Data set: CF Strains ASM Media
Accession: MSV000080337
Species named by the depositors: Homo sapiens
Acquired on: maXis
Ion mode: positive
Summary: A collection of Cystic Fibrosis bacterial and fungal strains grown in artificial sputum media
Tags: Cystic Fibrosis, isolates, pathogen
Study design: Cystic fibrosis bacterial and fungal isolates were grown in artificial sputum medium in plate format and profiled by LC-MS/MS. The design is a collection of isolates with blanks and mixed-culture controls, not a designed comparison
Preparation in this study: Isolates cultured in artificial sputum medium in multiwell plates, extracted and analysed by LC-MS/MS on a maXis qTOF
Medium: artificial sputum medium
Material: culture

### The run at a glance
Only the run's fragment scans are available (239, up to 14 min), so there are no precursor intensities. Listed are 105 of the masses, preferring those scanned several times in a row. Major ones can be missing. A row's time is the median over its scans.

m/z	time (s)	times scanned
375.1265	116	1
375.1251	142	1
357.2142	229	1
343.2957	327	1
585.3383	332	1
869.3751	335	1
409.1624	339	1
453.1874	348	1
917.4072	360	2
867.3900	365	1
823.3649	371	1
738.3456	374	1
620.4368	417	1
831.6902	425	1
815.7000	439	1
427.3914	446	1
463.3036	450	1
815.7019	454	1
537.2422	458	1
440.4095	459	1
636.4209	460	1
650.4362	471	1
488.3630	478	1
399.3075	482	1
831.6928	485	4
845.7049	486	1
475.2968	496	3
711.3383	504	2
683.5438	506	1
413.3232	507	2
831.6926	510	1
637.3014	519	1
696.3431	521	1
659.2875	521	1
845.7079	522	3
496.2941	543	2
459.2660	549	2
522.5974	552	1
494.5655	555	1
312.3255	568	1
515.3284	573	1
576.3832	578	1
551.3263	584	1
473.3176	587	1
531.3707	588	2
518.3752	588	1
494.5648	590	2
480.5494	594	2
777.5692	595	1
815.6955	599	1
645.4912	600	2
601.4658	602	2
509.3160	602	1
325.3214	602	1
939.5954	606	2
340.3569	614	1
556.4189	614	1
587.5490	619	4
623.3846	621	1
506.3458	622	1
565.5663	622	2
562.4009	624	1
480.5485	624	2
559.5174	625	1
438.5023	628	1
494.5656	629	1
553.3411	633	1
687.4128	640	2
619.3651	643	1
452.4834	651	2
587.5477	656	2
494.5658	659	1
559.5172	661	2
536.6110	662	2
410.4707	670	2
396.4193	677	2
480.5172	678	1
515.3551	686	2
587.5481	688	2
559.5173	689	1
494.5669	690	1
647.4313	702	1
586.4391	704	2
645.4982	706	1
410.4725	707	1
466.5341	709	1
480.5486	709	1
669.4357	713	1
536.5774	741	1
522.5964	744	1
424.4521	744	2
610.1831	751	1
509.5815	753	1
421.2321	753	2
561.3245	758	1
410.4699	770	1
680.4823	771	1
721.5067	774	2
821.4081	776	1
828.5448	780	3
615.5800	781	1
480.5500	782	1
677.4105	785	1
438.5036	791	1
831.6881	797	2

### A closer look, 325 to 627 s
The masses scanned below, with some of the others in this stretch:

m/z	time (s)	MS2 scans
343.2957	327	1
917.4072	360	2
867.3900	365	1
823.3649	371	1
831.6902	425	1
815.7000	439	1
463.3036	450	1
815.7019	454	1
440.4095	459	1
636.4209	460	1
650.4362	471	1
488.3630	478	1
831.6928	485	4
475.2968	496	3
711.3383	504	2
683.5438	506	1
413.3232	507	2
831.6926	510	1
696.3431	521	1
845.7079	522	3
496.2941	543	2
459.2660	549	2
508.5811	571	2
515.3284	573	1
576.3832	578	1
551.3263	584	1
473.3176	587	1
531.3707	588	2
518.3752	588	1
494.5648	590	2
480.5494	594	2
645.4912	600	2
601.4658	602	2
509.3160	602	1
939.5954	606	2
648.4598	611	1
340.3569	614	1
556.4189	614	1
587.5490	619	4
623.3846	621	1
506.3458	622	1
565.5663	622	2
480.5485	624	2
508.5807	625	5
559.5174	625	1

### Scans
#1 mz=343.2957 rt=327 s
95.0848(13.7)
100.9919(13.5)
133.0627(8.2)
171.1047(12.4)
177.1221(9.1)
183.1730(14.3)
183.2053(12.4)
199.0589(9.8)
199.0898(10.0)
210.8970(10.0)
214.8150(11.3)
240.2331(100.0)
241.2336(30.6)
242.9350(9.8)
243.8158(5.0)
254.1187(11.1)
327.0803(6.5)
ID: Ion formula C19H39N2O3+; adduct and structure open. Estimated probability 0.99. Class: Carboxylic acids and derivatives.
Peaks: 95.0848 = C7H11+ | 177.1221 = C7H17N2O3+ | 183.1730 = C12H23O+ | 240.2331 = C15H30NO+

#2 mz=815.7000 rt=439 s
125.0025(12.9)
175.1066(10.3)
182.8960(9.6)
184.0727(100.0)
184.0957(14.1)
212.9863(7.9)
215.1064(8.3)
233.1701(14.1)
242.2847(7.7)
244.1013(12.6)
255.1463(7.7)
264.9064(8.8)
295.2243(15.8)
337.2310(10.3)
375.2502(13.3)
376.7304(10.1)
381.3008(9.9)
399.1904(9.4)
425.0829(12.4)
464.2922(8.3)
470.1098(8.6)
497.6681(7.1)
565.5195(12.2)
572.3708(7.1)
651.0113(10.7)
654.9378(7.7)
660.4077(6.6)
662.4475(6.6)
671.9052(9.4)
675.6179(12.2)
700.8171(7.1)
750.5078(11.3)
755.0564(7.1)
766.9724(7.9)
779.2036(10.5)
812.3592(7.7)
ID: [M+H]+ of SM 42:1;O2, C47H95N2O6P (rule-based lipid annotation). Only the total of carbons and double bonds is known.
Peaks: 175.1066 = C7H15N2O3+ | 184.0727 = C5H15NO4P+ | 184.0957 = C9H14NO3+ | 215.1064 = C14H15O2+ | 242.2847 = C16H36N+ | 255.1463 = C9H24N2O4P+

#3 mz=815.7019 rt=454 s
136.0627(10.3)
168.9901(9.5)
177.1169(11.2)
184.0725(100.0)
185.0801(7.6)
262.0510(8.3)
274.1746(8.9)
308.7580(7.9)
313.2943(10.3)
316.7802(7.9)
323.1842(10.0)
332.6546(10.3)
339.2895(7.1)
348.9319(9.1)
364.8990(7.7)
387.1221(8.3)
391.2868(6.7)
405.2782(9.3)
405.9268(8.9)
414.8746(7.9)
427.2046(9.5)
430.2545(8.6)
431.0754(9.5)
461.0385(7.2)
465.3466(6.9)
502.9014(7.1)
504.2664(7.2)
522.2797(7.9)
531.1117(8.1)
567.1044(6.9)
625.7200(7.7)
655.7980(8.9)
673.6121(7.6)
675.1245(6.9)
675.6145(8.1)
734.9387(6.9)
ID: sphingomyelin; SM 42:1;O2; C47H95N2O6P; [M+H]+.
Peaks: 168.9901 = C3H6O6P+ | 184.0725 = C5H15NO4P+ | 339.2895 = C21H39O3+ | 465.3466 = C23H50N2O5P+ | 675.6145 = C39H84N2O4P+

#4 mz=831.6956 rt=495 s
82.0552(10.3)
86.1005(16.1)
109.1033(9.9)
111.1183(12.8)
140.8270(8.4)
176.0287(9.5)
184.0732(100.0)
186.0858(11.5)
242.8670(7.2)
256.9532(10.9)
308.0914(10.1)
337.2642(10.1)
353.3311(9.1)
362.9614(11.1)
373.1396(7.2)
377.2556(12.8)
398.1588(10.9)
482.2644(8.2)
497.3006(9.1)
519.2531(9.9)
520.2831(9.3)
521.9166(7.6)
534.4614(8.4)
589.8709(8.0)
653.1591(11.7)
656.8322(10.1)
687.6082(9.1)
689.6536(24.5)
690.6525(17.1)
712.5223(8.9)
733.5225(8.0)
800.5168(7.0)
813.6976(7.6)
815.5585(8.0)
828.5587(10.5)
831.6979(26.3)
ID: Best ion formula, uncertain: C47H96N2O7P+.
Peaks: 184.0732 = C5H15NO4P+ | 534.4614 = C30H65NO4P+ | 690.6525 = C41H89NO4P+ | 831.6979 = precursor

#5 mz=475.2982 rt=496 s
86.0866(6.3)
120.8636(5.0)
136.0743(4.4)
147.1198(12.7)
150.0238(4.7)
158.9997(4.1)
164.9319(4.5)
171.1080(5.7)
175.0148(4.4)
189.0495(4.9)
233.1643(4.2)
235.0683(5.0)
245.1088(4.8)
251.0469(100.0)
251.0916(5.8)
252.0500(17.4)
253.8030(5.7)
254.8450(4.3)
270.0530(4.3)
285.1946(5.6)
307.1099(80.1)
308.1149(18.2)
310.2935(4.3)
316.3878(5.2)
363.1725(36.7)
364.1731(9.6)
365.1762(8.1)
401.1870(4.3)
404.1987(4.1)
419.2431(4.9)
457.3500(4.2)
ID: [M+H]+ of C28H43O4P; best candidate, uncertain: bis(2,4-ditert-butylphenyl) hydrogen phosphate, CC(C)(C)c1ccc(OP(=O)(O)Oc2ccc(C(C)(C)C)cc2C(C)(C)C)c(C(C)(C)C)c1. Estimated probability 0.66. Class: Organic phosphoric acids and derivatives.
Peaks: 175.0148 = C6H8O4P+ | 251.0469 = C12H12O4P+ | 307.1099 = C16H20O4P+ | 363.1725 = C20H28O4P+
Chance of each structure for C28H43O4P [M+H]+: 0.66 bis(2,4-ditert-butylphenyl) hydrogen phosphate, CC(C)(C)c1ccc(OP(=O)(O)Oc2ccc(C(C)(C)C)cc2C(C)(C)C)c(C(C)(C)C)c1 | 0.34 other

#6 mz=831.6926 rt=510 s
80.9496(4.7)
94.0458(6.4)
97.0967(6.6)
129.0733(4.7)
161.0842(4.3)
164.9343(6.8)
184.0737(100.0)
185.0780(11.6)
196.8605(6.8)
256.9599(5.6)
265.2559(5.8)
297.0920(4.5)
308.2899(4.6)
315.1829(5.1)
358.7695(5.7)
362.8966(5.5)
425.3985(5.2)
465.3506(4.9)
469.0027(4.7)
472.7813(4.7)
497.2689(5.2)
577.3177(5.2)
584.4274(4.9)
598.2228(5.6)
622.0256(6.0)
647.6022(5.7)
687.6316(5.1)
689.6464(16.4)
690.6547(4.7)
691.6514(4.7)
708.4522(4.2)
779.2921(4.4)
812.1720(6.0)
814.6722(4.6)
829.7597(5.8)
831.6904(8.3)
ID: Tentatively the lipid SM 42:0;O4 (C47H97N2O8P, [M+H-H2O]+). Estimated probability 0.57.
Peaks: 184.0737 = C5H15NO4P+ | 647.6022 = C42H79O4+ | 690.6547 = C41H89NO4P+ | 814.6722 = C47H93NO7P+ loss of NH3 | 831.6904 = precursor

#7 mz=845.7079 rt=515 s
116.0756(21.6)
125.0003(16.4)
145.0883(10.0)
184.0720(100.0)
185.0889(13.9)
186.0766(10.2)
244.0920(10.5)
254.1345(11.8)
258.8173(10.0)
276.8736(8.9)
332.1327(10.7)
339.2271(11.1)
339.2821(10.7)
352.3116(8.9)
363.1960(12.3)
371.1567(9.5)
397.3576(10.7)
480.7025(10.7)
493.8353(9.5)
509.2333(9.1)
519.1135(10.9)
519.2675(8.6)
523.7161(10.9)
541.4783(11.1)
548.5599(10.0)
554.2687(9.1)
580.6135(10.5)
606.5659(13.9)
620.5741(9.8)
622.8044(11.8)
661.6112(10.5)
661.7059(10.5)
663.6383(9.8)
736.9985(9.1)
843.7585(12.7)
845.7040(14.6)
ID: Tentatively the lipid PC O-40:2 (C48H94NO7P, [M+NH4]+). Estimated probability 0.57.
Peaks: 125.0003 = C2H6O4P+ | 184.0720 = C5H15NO4P+ | 620.5741 = C36H79NO4P+ | 845.7040 = precursor

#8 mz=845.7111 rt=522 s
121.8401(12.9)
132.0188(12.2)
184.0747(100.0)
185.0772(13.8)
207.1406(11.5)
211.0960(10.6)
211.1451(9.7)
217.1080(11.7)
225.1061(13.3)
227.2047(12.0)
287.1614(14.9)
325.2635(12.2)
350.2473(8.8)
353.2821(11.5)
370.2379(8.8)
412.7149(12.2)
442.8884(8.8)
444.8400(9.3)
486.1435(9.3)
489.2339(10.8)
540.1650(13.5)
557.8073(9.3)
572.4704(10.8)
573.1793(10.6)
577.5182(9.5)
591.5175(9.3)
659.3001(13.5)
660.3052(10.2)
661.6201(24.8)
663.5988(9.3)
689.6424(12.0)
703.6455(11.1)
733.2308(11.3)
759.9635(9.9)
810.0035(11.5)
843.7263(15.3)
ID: Tentatively the lipid PC O-40:2 (C48H94NO7P, [M+NH4]+).

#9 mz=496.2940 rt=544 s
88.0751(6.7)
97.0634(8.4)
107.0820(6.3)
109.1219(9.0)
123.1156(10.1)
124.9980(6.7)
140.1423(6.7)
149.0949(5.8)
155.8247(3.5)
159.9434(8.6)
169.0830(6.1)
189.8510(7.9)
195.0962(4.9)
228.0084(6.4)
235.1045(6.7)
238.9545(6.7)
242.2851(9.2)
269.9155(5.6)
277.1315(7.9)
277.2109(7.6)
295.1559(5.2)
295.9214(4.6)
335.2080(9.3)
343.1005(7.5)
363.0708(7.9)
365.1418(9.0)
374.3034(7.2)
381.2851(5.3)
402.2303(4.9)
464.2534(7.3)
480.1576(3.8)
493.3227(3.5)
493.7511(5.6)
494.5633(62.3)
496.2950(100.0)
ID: Low-mass fragments fit 140.1423 C9H18N+, 88.0751 C4H10NO+.

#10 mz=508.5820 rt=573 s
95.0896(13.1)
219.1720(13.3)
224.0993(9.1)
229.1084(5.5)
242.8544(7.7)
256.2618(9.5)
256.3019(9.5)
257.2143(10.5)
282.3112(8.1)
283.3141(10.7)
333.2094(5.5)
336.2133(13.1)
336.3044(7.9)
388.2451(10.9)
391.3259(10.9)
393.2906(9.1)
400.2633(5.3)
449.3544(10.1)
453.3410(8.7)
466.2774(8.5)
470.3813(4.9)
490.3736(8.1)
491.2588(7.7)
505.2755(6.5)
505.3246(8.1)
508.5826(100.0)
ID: Best ion formula, uncertain: C35H74N+.

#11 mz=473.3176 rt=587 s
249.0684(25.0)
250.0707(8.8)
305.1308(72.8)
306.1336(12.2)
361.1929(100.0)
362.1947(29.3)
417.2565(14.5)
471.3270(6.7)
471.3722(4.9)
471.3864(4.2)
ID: Ion C29H46O3P+, likely [M+H]+ of C29H45O3P; structure open. Estimated probability 0.92. Class: Benzene and substituted derivatives.
Peaks: 305.1308 = C17H22O3P+ | 361.1929 = C21H30O3P+ | 417.2565 = C25H38O3P+ loss of C4H8
Chance of each structure for C29H45O3P [M+H]+: 0.25 CC(C)(C)c1ccc(OP(C)(=O)Oc2ccc(C(C)(C)C)cc2C(C)(C)C)c(C(C)(C)C)c1 | 0.14 bis(2,4-ditert-butylphenyl) methyl phosphite, COP(Oc1ccc(C(C)(C)C)cc1C(C)(C)C)Oc1ccc(C(C)(C)C)cc1C(C)(C)C | 0.11 Cc1cc(C(C)(C)C)c(OP(O)Oc2ccc(C(C)(C)C)cc2C(C)(C)C)c(C(C)(C)C)c1 | 0.50 other

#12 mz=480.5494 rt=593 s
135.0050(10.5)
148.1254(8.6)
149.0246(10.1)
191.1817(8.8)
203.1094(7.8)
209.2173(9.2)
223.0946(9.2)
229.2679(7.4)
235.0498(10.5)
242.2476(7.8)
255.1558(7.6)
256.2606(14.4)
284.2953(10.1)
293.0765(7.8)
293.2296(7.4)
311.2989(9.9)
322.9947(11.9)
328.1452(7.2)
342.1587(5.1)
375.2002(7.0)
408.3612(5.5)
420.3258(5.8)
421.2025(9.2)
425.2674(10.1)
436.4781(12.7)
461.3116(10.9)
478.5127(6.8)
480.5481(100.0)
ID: Best ion formula, uncertain: C33H70N+. A better scan would help confirm this.

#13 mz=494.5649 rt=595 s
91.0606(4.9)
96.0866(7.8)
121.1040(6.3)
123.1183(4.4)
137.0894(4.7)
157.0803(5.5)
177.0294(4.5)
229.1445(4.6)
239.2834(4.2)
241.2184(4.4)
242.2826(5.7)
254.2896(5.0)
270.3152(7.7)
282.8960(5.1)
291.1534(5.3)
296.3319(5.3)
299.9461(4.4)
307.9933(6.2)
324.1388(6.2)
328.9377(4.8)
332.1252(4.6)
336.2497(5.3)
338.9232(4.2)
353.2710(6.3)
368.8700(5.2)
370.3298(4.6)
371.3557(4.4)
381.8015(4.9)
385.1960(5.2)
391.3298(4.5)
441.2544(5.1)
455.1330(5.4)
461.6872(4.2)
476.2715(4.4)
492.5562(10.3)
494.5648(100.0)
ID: Best ion formula, uncertain: C34H72N+.

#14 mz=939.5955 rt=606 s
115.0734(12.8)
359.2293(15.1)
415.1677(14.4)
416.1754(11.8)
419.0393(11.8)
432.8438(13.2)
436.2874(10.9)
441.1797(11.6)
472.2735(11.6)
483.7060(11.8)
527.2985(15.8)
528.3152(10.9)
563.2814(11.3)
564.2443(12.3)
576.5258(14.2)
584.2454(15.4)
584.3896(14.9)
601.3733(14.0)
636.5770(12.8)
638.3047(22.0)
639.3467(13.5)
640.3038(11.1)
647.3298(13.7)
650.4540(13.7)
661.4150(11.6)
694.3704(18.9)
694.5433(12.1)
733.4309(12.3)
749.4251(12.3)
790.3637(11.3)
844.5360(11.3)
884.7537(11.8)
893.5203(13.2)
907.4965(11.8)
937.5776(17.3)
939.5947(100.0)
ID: [M+Na]+ of C56H84O10; best candidate, uncertain: CC(C)(C)c1cc(CCC(=O)OCC(CO)(COC(=O)CCc2cc(C(C)(C)C)c(O)c(C(C)(C)C)c2)COC(=O)CCc2cc(C(C)(C)C)c(O)c(C(C)(C)C)c2)cc(C(C)(C)C)c1O. Another ion of the same compound would help confirm this. Estimated probability 0.67.
Peaks: 639.3467 = C35H52NaO9+ | 661.4150 = C41H57O7+ | 939.5947 = precursor

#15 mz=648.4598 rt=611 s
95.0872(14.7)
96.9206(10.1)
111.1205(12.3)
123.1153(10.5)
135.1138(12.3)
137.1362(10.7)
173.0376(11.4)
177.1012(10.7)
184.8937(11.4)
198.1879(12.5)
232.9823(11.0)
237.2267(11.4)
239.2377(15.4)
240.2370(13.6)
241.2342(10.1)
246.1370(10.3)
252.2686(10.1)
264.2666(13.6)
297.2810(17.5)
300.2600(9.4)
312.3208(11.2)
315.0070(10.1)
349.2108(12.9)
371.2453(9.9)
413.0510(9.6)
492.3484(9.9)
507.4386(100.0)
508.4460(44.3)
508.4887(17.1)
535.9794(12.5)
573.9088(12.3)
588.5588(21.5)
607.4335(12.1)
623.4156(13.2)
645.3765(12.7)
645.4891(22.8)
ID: Level 3: PE 29:1 | C34H66NO8P | [M+H]+. Only the total of carbons and double bonds is known.
Peaks: 239.2377 = C16H31O+ | 252.2686 = C17H34N+ | 264.2666 = C18H34N+ | 297.2810 = C19H37O2+ | 492.3484 = C25H51NO6P+ | 507.4386 = C32H59O4+ | 508.4460 = C28H63NO4P+ | 607.4335 = C32H64O8P+ loss of C2H3N

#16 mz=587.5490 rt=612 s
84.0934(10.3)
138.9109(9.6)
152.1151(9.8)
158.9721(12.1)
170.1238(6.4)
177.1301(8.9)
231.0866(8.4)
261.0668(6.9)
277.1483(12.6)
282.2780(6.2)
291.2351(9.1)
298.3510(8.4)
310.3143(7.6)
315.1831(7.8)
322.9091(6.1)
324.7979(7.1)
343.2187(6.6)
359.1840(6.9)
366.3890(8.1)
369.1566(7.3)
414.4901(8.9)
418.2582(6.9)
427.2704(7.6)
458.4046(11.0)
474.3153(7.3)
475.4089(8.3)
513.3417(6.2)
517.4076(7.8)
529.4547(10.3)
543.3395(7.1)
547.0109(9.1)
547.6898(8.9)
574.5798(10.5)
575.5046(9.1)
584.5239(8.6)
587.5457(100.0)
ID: Ion formula C36H72N2NaO2+; adduct and structure open. Another ion of the same compound would help confirm this.

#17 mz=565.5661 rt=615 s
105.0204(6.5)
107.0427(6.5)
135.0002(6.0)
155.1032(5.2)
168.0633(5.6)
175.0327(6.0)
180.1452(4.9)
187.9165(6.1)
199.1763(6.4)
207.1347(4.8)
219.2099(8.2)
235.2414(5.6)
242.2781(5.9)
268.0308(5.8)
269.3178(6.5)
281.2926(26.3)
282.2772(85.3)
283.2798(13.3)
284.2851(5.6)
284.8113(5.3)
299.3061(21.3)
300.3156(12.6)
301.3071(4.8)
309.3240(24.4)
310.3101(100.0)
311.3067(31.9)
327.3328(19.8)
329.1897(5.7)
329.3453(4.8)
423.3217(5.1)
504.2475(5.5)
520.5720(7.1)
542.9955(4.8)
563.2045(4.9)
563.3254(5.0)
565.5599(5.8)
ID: [M+H]+ of C36H72N2O2; probably N-[2-(hexadecanoylamino)ethyl]octadecanamide, CCCCCCCCCCCCCCCCCC(=O)NCCNC(=O)CCCCCCCCCCCCCCC or a near isomer. Estimated probability 0.74.
Peaks: 219.2099 = C16H27+ | 235.2414 = C17H31+ | 282.2772 = C18H36NO+ | 299.3061 = C18H39N2O+ | 309.3240 = C20H41N2+ | 310.3101 = C20H40NO+ | 311.3067 = C19H39N2O+

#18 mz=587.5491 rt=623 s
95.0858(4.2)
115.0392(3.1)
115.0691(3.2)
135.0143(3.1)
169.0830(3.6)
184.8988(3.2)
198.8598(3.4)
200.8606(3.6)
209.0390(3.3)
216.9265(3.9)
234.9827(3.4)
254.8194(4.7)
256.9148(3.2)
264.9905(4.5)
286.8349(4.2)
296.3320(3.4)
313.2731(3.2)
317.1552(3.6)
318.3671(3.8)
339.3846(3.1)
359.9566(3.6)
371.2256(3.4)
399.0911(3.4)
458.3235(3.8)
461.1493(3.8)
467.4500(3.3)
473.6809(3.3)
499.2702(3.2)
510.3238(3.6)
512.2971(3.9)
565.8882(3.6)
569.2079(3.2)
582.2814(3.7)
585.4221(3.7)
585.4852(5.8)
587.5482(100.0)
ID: Comes out with scan 17, and the two masses fit one molecule, C36H72N2O2, as [M+H]+ there and [M+Na]+ here. So this ion is probably C36H72N2NaO2+.

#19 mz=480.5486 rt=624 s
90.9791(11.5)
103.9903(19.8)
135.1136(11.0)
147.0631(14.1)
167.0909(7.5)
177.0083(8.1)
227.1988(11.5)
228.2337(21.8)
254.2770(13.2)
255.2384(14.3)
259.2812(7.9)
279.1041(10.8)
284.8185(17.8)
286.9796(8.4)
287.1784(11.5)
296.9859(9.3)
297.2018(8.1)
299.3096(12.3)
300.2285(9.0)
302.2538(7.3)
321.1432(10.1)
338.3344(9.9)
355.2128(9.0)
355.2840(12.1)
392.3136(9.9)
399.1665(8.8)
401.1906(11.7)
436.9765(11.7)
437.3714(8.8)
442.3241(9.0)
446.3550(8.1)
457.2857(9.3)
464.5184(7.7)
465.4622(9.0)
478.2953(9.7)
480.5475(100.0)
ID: Best ion formula, uncertain: C33H70N+. A better scan would help confirm this. Much of the strong signal is not assigned to this ion.

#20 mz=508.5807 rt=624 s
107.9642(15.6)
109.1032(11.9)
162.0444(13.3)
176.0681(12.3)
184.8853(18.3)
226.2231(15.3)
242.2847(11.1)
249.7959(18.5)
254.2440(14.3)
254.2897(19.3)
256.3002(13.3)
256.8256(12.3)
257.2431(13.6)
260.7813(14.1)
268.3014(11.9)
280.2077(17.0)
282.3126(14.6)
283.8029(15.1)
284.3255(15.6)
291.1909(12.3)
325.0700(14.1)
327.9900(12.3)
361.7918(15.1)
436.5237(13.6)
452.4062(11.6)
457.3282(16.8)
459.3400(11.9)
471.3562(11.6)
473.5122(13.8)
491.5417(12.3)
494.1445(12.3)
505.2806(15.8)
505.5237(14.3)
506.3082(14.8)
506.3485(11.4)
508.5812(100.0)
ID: Best ion formula, uncertain: C35H74N+. A better scan would help confirm this. Much of the strong signal is not assigned to this ion.

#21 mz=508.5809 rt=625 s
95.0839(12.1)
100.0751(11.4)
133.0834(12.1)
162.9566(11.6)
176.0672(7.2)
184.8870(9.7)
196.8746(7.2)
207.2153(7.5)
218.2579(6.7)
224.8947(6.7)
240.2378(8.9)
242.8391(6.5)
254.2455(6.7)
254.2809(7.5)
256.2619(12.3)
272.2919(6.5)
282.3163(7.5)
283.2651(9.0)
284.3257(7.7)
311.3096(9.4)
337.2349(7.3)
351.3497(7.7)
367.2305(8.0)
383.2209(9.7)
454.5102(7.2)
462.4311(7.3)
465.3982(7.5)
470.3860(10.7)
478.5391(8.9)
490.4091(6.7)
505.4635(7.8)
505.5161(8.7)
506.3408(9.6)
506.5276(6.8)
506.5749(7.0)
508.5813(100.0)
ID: Best ion formula, uncertain: C35H74N+. A better scan would help confirm this.

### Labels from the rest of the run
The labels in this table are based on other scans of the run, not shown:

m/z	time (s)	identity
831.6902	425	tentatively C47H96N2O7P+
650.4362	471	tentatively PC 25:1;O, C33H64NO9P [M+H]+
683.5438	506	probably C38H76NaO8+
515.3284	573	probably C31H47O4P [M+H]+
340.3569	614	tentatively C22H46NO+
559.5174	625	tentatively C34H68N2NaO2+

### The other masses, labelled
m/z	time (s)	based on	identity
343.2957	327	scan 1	C19H39N2O3+
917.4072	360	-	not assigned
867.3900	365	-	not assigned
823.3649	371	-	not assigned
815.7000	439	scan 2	SM 42:1;O2, C47H95N2O6P [M+H]+
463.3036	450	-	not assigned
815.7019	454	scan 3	SM 42:1;O2, C47H95N2O6P [M+H]+
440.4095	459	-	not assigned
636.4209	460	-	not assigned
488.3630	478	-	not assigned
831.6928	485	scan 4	tentatively C47H96N2O7P+
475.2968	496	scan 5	tentatively bis(2,4-ditert-butylphenyl) hydrogen phosphate, C28H43O4P [M+H]+, usually a lab contaminant
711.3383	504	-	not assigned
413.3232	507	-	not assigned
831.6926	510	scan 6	tentatively SM 42:0;O4, C47H97N2O8P [M+H-H2O]+
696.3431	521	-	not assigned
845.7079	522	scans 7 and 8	tentatively PC O-40:2, C48H94NO7P [M+NH4]+
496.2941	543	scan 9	not assigned
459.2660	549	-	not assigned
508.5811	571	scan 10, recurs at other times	tentatively C35H74N+ (perhaps background, or a peak's tail)
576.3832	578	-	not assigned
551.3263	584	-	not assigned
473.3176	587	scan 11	probably C29H45O3P [M+H]+
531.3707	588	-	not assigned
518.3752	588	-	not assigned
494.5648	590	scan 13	tentatively C34H72N+
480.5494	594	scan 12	tentatively C33H70N+
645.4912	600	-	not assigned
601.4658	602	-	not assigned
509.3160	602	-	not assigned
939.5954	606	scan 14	tentatively CC(C)(C)c1cc(CCC(=O)OCC(CO)(COC(=O)CCc2cc(C(C)(C)C)c(O)c(C(C)(C)C)c2)COC(=O)CCc2cc(C(C)(C)C)c(O)c(C(C)(C)C)c2)cc(C(C)(C)C)c1O, C56H84O10 [M+Na]+, usually a lab contaminant
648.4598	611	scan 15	PE 29:1, C34H66NO8P [M+H]+
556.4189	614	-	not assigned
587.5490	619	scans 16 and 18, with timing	probably [M+Na]+ of the molecule that gives 565.5663 (likely N-[2-(hexadecanoylamino)ethyl]octadecanamide or an isomer), usually a lab contaminant
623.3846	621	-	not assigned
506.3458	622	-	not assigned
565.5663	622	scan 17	likely N-[2-(hexadecanoylamino)ethyl]octadecanamide or an isomer, C36H72N2O2 [M+H]+, usually a lab contaminant
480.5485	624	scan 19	tentatively C33H70N+ (the spectrum may be mixed)
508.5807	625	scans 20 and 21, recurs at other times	tentatively C35H74N+ (the spectrum may be mixed) (perhaps background, or a peak's tail)

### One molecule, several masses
- At 622 s, 2 masses probably come from one molecule, likely N-[2-(hexadecanoylamino)ethyl]octadecanamide or an isomer (C36H72N2O2), usually a lab contaminant: 565.5663 [M+H]+ and 587.5490 [M+Na]+.